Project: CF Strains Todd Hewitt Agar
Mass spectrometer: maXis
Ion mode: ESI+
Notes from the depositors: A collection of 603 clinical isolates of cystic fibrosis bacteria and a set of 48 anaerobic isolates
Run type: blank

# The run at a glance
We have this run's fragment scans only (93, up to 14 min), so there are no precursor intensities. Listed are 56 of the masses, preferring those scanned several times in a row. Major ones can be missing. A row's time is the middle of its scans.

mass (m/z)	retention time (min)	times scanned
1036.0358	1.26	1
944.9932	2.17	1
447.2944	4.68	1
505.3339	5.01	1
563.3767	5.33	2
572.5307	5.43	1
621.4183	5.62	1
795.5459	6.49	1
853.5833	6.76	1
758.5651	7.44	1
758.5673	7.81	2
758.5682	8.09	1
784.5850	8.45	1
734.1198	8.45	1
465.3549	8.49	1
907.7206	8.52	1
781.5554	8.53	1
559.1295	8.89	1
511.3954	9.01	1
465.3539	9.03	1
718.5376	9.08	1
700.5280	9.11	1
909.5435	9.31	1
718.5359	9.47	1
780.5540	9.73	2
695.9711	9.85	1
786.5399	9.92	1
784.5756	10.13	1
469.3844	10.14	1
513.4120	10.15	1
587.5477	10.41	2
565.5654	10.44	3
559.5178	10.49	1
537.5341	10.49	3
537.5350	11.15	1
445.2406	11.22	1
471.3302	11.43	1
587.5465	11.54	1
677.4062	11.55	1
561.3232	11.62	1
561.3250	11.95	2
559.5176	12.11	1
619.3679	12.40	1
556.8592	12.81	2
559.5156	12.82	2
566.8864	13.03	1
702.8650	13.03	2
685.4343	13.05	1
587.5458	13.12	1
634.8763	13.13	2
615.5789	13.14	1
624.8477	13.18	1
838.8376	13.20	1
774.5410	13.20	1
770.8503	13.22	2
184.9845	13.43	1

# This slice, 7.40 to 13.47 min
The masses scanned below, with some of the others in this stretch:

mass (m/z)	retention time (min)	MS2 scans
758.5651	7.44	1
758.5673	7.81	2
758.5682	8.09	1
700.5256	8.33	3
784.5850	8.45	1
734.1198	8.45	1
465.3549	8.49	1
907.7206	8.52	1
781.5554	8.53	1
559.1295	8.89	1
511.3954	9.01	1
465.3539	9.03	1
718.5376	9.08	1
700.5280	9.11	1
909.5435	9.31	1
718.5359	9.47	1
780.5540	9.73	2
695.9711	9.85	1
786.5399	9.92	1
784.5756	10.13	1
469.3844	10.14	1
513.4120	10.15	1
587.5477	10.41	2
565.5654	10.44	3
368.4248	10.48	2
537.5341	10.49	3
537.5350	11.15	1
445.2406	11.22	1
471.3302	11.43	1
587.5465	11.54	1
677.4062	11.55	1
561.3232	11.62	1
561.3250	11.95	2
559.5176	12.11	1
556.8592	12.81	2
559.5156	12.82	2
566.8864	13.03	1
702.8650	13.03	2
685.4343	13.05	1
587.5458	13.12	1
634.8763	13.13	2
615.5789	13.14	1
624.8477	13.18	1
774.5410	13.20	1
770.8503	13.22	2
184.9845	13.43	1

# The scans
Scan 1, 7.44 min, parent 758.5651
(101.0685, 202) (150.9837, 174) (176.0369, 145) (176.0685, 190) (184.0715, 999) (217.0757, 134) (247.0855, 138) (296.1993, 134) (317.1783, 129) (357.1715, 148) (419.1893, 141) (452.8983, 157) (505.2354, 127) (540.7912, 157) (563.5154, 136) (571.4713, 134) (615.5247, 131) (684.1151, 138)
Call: PC 34:2, C42H80NO8P, [M+H]+; phosphatidylcholine by its class-specific fragments. Sum composition; the individual chains are not resolved.
Fragment ions:
- 176.0685: C10H10NO2+
- 184.0715: C5H15NO4P+

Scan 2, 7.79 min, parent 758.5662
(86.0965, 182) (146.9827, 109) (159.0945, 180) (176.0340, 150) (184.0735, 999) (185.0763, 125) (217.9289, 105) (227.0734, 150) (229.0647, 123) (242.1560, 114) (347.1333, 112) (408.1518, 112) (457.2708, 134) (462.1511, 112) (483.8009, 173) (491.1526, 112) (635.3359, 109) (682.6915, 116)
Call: Likely the lipid PC 34:2 (C42H80NO8P, [M+H]+). (p = 0.74).
Fragment ions:
- 86.0965: C5H12N+
- 146.9827: C4H4O4P+
- 176.0340: C9H6NO3+
- 229.0647: C17H9O+
- 457.2708: C24H42O6P+

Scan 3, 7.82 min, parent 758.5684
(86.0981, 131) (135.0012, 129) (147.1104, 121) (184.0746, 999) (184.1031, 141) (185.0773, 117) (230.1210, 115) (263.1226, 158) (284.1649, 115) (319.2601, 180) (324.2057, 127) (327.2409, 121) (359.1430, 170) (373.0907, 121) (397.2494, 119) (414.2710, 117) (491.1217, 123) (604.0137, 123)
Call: Lipid: PC 34:2 (C42H80NO8P, [M+H]+).
Fragment ions:
- 184.0746: C12H10NO+
- 284.1649: C18H22NO2+
- 319.2601: C21H35O2+

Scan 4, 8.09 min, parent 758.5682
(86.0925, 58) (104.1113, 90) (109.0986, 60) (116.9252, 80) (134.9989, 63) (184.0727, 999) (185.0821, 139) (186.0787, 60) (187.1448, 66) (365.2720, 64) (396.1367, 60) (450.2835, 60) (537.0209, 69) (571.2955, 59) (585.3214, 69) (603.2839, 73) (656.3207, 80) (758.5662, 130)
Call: PC 34:2, C42H80NO8P, [M+H]+; phosphatidylcholine by its class-specific fragments.
Fragment ions:
- 184.0727: C5H15NO4P+
- 758.5662: C42H81NO8P+ (precursor)

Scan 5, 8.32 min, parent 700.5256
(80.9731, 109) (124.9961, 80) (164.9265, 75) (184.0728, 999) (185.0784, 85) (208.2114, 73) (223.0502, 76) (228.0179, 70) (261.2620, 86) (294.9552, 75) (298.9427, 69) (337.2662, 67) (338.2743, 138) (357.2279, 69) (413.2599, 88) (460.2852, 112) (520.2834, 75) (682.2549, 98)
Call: Ion formula probably C39H75NO7P+. (p = 0.88). Likely class: Glycerophospholipids.
Fragment ions:
- 80.9731: H2O3P+
- 184.0728: C5H15NO4P+
- 223.0502: C11H12O3P+

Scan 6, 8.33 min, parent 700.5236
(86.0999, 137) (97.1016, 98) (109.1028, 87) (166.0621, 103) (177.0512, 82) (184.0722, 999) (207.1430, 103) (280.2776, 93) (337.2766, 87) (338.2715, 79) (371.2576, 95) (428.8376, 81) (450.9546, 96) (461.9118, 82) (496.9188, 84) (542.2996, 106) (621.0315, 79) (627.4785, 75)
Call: Ion formula probably C39H75NO7P+. (p = 0.86). Likely class: Glycerophospholipids. A better scan would help confirm this.
Fragment ions:
- 97.1016: C7H13+
- 166.0621: C5H13NO3P+
- 184.0722: C5H15NO4P+

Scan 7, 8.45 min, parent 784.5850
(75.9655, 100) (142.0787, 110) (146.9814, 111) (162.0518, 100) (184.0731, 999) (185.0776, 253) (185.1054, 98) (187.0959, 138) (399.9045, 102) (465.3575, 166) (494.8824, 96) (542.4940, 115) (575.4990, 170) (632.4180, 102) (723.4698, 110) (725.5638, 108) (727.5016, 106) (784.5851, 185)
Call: Ion formula probably C44H83NO8P+. (p = 0.88). Likely class: Glycerophospholipids.
Fragment ions:
- 184.0731: C5H15NO4P+
- 187.0959: C9H15O4+
- 465.3575: C28H49O5+
- 542.4940: C36H64NO2+
- 575.4990: C37H67O4+
- 784.5851: C44H83NO8P+ (precursor)

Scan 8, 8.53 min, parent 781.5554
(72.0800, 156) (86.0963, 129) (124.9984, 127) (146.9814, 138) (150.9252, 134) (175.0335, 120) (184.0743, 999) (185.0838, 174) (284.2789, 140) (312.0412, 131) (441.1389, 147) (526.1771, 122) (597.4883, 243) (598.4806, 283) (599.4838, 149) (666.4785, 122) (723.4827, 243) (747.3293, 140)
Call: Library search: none. Formula: undetermined.

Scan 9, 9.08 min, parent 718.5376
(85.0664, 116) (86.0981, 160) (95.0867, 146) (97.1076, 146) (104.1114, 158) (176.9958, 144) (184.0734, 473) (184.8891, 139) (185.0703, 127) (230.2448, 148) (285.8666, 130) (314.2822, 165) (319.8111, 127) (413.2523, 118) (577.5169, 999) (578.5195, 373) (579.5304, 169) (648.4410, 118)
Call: Ion formula C39H77NO8P+; adduct and structure open. (p = 0.99). Likely class: Glycerophospholipids.
Fragment ions:
- 184.0734: C5H15NO4P+
- 314.2822: C22H36N+
- 577.5169: C37H69O4+
- 579.5304: C37H71O4+

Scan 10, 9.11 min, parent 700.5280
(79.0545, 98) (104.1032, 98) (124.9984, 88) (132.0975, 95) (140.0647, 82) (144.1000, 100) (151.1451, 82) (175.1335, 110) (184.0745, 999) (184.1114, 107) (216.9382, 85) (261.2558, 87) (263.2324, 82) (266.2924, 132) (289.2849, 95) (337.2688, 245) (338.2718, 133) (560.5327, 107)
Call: Ion formula probably C39H75NO7P+. (p = 0.74). Likely class: Glycerophospholipids.
Fragment ions:
- 79.0545: C6H7+
- 124.9984: C2H6O4P+
- 175.1335: C9H19O3+
- 184.1114: C13H14N+
- 261.2558: C19H33+

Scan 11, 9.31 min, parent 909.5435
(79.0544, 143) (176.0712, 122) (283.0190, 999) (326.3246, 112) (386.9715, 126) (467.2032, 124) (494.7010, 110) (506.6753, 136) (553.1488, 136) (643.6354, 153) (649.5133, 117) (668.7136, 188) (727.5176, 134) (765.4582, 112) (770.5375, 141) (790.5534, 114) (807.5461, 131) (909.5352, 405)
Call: A weak lead: PI 38:4, C47H83O13P, [M+Na]+. (p = 0.60).
Fragment ions:
- 79.0544: C6H7+
- 765.4582: C38H70O13P+
- 909.5352: C47H83NaO13P+ (precursor)

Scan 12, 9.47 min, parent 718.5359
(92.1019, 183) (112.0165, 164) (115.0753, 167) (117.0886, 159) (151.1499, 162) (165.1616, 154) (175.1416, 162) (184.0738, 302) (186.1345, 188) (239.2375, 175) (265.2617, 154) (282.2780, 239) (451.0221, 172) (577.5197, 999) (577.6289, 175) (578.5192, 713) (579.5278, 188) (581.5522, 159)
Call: Ion formula C39H77NO8P+; adduct and structure open. (p = 0.98). Likely class: Glycerophospholipids.
Fragment ions:
- 115.0753: C6H11O2+
- 239.2375: C16H31O+
- 282.2780: C18H36NO+
- 577.5197: C37H69O4+
- 581.5522: C37H73O4+

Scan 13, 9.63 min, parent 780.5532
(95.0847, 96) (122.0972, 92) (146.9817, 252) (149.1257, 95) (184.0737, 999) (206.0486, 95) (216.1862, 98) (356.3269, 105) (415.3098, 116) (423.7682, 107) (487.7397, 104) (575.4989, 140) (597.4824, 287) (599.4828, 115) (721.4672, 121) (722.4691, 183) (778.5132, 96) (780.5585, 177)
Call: Likely the lipid PC 36:5 (C44H78NO8P, [M+H]+). (p = 0.74).
Fragment ions:
- 95.0847: C7H11+
- 122.0972: C8H12N+
- 575.4989: C37H67O4+
- 722.4691: C40H69NO8P+
- 780.5585: C44H79NO8P+ (precursor)

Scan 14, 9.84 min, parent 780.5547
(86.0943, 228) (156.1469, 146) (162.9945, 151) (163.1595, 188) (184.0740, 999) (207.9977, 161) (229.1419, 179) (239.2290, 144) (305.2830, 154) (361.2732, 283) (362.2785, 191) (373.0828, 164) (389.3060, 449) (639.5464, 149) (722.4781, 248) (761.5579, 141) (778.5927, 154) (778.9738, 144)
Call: Likely the lipid PC 36:5 (C44H78NO8P, [M+H]+). (p = 0.74).
Fragment ions:
- 229.1419: C12H21O4+
- 305.2830: C21H37O+
- 361.2732: C23H37O3+
- 362.2785: C19H41NO3P+
- 639.5464: C39H76O4P+
- 722.4781: C40H69NO8P+

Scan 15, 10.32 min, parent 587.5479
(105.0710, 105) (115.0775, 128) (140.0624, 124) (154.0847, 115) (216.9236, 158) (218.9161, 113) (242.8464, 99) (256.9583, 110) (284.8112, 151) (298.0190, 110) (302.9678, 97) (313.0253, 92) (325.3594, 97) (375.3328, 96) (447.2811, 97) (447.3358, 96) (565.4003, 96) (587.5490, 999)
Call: Ion formula probably C36H72N2NaO2+. This ion alone may not settle the call.

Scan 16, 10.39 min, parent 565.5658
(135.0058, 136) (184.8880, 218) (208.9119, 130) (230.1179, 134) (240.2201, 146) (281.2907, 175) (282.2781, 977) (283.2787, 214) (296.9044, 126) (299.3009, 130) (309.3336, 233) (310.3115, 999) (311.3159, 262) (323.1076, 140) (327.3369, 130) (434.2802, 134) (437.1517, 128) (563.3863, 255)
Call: Ion formula probably C36H73N2O2+.

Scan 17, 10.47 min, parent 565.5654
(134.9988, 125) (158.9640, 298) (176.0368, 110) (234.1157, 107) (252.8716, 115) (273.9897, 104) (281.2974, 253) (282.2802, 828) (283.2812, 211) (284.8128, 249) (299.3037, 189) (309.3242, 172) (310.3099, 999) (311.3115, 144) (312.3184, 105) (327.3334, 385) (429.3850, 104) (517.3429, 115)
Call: Ion formula probably C36H73N2O2+. (p = 0.57).
Ranked candidates for C36H72N2O2 [M+H]+:
- N-[2-(hexadecanoylamino)ethyl]octadecanamide, CCCCCCCCCCCCCCCCCC(=O)NCCNC(=O)CCCCCCCCCCCCCCC (0.37)
- N-[4-(hexadecanoylamino)butyl]hexadecanamide, CCCCCCCCCCCCCCCC(=O)NCCCCNC(=O)CCCCCCCCCCCCCCC (0.06)
- other (0.57)
Fragment ions:
- 282.2802: C18H36NO+
- 299.3037: C18H39N2O+
- 309.3242: C20H41N2+
- 310.3099: C20H40NO+
- 327.3334: C20H43N2O+

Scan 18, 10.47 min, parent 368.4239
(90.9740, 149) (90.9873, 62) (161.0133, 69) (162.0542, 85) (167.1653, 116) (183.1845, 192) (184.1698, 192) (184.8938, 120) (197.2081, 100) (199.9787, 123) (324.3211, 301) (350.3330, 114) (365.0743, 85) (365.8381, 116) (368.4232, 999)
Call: Ion formula probably C25H54N+. A better scan would help confirm this. Much of the strong signal is not assigned to this ion.

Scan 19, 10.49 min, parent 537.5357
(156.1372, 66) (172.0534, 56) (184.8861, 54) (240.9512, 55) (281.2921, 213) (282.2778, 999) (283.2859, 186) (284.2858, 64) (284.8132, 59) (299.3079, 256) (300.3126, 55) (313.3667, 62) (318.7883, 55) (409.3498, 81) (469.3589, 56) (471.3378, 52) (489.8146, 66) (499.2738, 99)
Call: Likely formula C34H68N2O2 ([M+H]+, ion C34H69N2O2+). (p = 0.76).
Ranked candidates for C34H68N2O2 [M+H]+:
- N-[2-(hexadecanoylamino)ethyl]hexadecanamide, CCCCCCCCCCCCCCCC(=O)NCCNC(=O)CCCCCCCCCCCCCCC (0.29)
- 2-hexyl-N-[2-(2-hexyldecanoylamino)ethyl]decanamide, CCCCCCCCC(CCCCCC)C(=O)NCCNC(=O)C(CCCCCC)CCCCCCCC (0.04)
- other (0.67)
Fragment ions:
- 156.1372: C9H18NO+
- 281.2921: C18H37N2+
- 282.2778: C18H36NO+

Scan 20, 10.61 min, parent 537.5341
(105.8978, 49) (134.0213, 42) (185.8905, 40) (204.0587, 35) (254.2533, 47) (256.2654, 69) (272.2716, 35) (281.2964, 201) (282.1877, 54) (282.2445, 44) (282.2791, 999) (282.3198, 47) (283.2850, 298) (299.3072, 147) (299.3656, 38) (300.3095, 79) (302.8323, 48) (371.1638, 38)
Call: Likely formula C34H68N2O2 ([M+H]+, ion C34H69N2O2+). A better scan would help confirm this. (p = 0.76).
Ranked candidates for C34H68N2O2 [M+H]+:
- N-[2-(hexadecanoylamino)ethyl]hexadecanamide, CCCCCCCCCCCCCCCC(=O)NCCNC(=O)CCCCCCCCCCCCCCC (0.31)
- 2-hexyl-N-[2-(2-hexyldecanoylamino)ethyl]decanamide, CCCCCCCCC(CCCCCC)C(=O)NCCNC(=O)C(CCCCCC)CCCCCCCC (0.04)
- other (0.65)
Fragment ions:
- 281.2964: C18H37N2+
- 282.2791: C18H36NO+
- 299.3072: C18H39N2O+

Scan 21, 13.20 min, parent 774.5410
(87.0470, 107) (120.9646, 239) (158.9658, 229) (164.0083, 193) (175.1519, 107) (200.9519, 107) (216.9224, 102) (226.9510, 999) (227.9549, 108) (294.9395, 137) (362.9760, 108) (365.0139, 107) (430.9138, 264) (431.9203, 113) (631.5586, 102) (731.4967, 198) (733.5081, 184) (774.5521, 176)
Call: Ion formula probably C43H78NNaO7P+. The call may need more than this one scan. Much of the strong signal is not assigned to this ion.

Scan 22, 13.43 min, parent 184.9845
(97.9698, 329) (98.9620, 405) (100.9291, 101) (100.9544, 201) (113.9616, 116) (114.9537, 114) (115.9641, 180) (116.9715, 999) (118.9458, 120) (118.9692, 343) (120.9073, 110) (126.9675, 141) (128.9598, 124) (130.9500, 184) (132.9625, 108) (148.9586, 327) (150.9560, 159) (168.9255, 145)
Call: Reads as inorganic or metal-containing ion. (p = 0.80)

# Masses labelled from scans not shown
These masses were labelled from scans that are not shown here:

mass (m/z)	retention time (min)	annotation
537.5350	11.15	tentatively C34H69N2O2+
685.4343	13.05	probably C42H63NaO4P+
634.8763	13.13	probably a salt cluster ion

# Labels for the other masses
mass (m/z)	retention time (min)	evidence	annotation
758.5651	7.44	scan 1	PC 34:2, C42H80NO8P [M+H]+
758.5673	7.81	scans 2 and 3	likely PC 34:2, C42H80NO8P [M+H]+
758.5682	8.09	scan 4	PC 34:2, C42H80NO8P [M+H]+
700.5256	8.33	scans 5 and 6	tentatively C39H75NO7P+
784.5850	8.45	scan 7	tentatively C44H83NO8P+
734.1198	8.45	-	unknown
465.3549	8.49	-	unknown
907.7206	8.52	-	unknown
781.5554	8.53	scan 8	unknown
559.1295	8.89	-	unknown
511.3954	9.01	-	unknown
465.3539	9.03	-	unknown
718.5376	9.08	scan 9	C39H77NO8P+
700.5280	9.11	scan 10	tentatively C39H75NO7P+
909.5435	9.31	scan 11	tentatively PI 38:4, C47H83O13P [M+Na]+
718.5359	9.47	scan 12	C39H77NO8P+
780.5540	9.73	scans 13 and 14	likely PC 36:5, C44H78NO8P [M+H]+
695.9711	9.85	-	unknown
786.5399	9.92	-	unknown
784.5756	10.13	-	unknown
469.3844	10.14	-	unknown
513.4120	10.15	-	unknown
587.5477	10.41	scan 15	tentatively C36H72N2NaO2+
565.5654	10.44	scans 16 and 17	tentatively C36H73N2O2+
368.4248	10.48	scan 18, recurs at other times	tentatively C25H54N+ (the spectrum may be mixed) (perhaps background, or a peak's tail)
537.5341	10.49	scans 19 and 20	probably C34H68N2O2 [M+H]+
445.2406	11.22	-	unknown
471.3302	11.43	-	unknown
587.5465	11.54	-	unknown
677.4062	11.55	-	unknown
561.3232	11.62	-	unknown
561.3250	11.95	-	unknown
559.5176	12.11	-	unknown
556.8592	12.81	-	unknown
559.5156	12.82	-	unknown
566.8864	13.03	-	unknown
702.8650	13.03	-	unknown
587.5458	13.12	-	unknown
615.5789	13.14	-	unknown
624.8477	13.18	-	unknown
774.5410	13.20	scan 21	tentatively C43H78NNaO7P+ (the spectrum may be mixed)
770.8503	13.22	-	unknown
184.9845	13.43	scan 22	probably an inorganic or metal-containing ion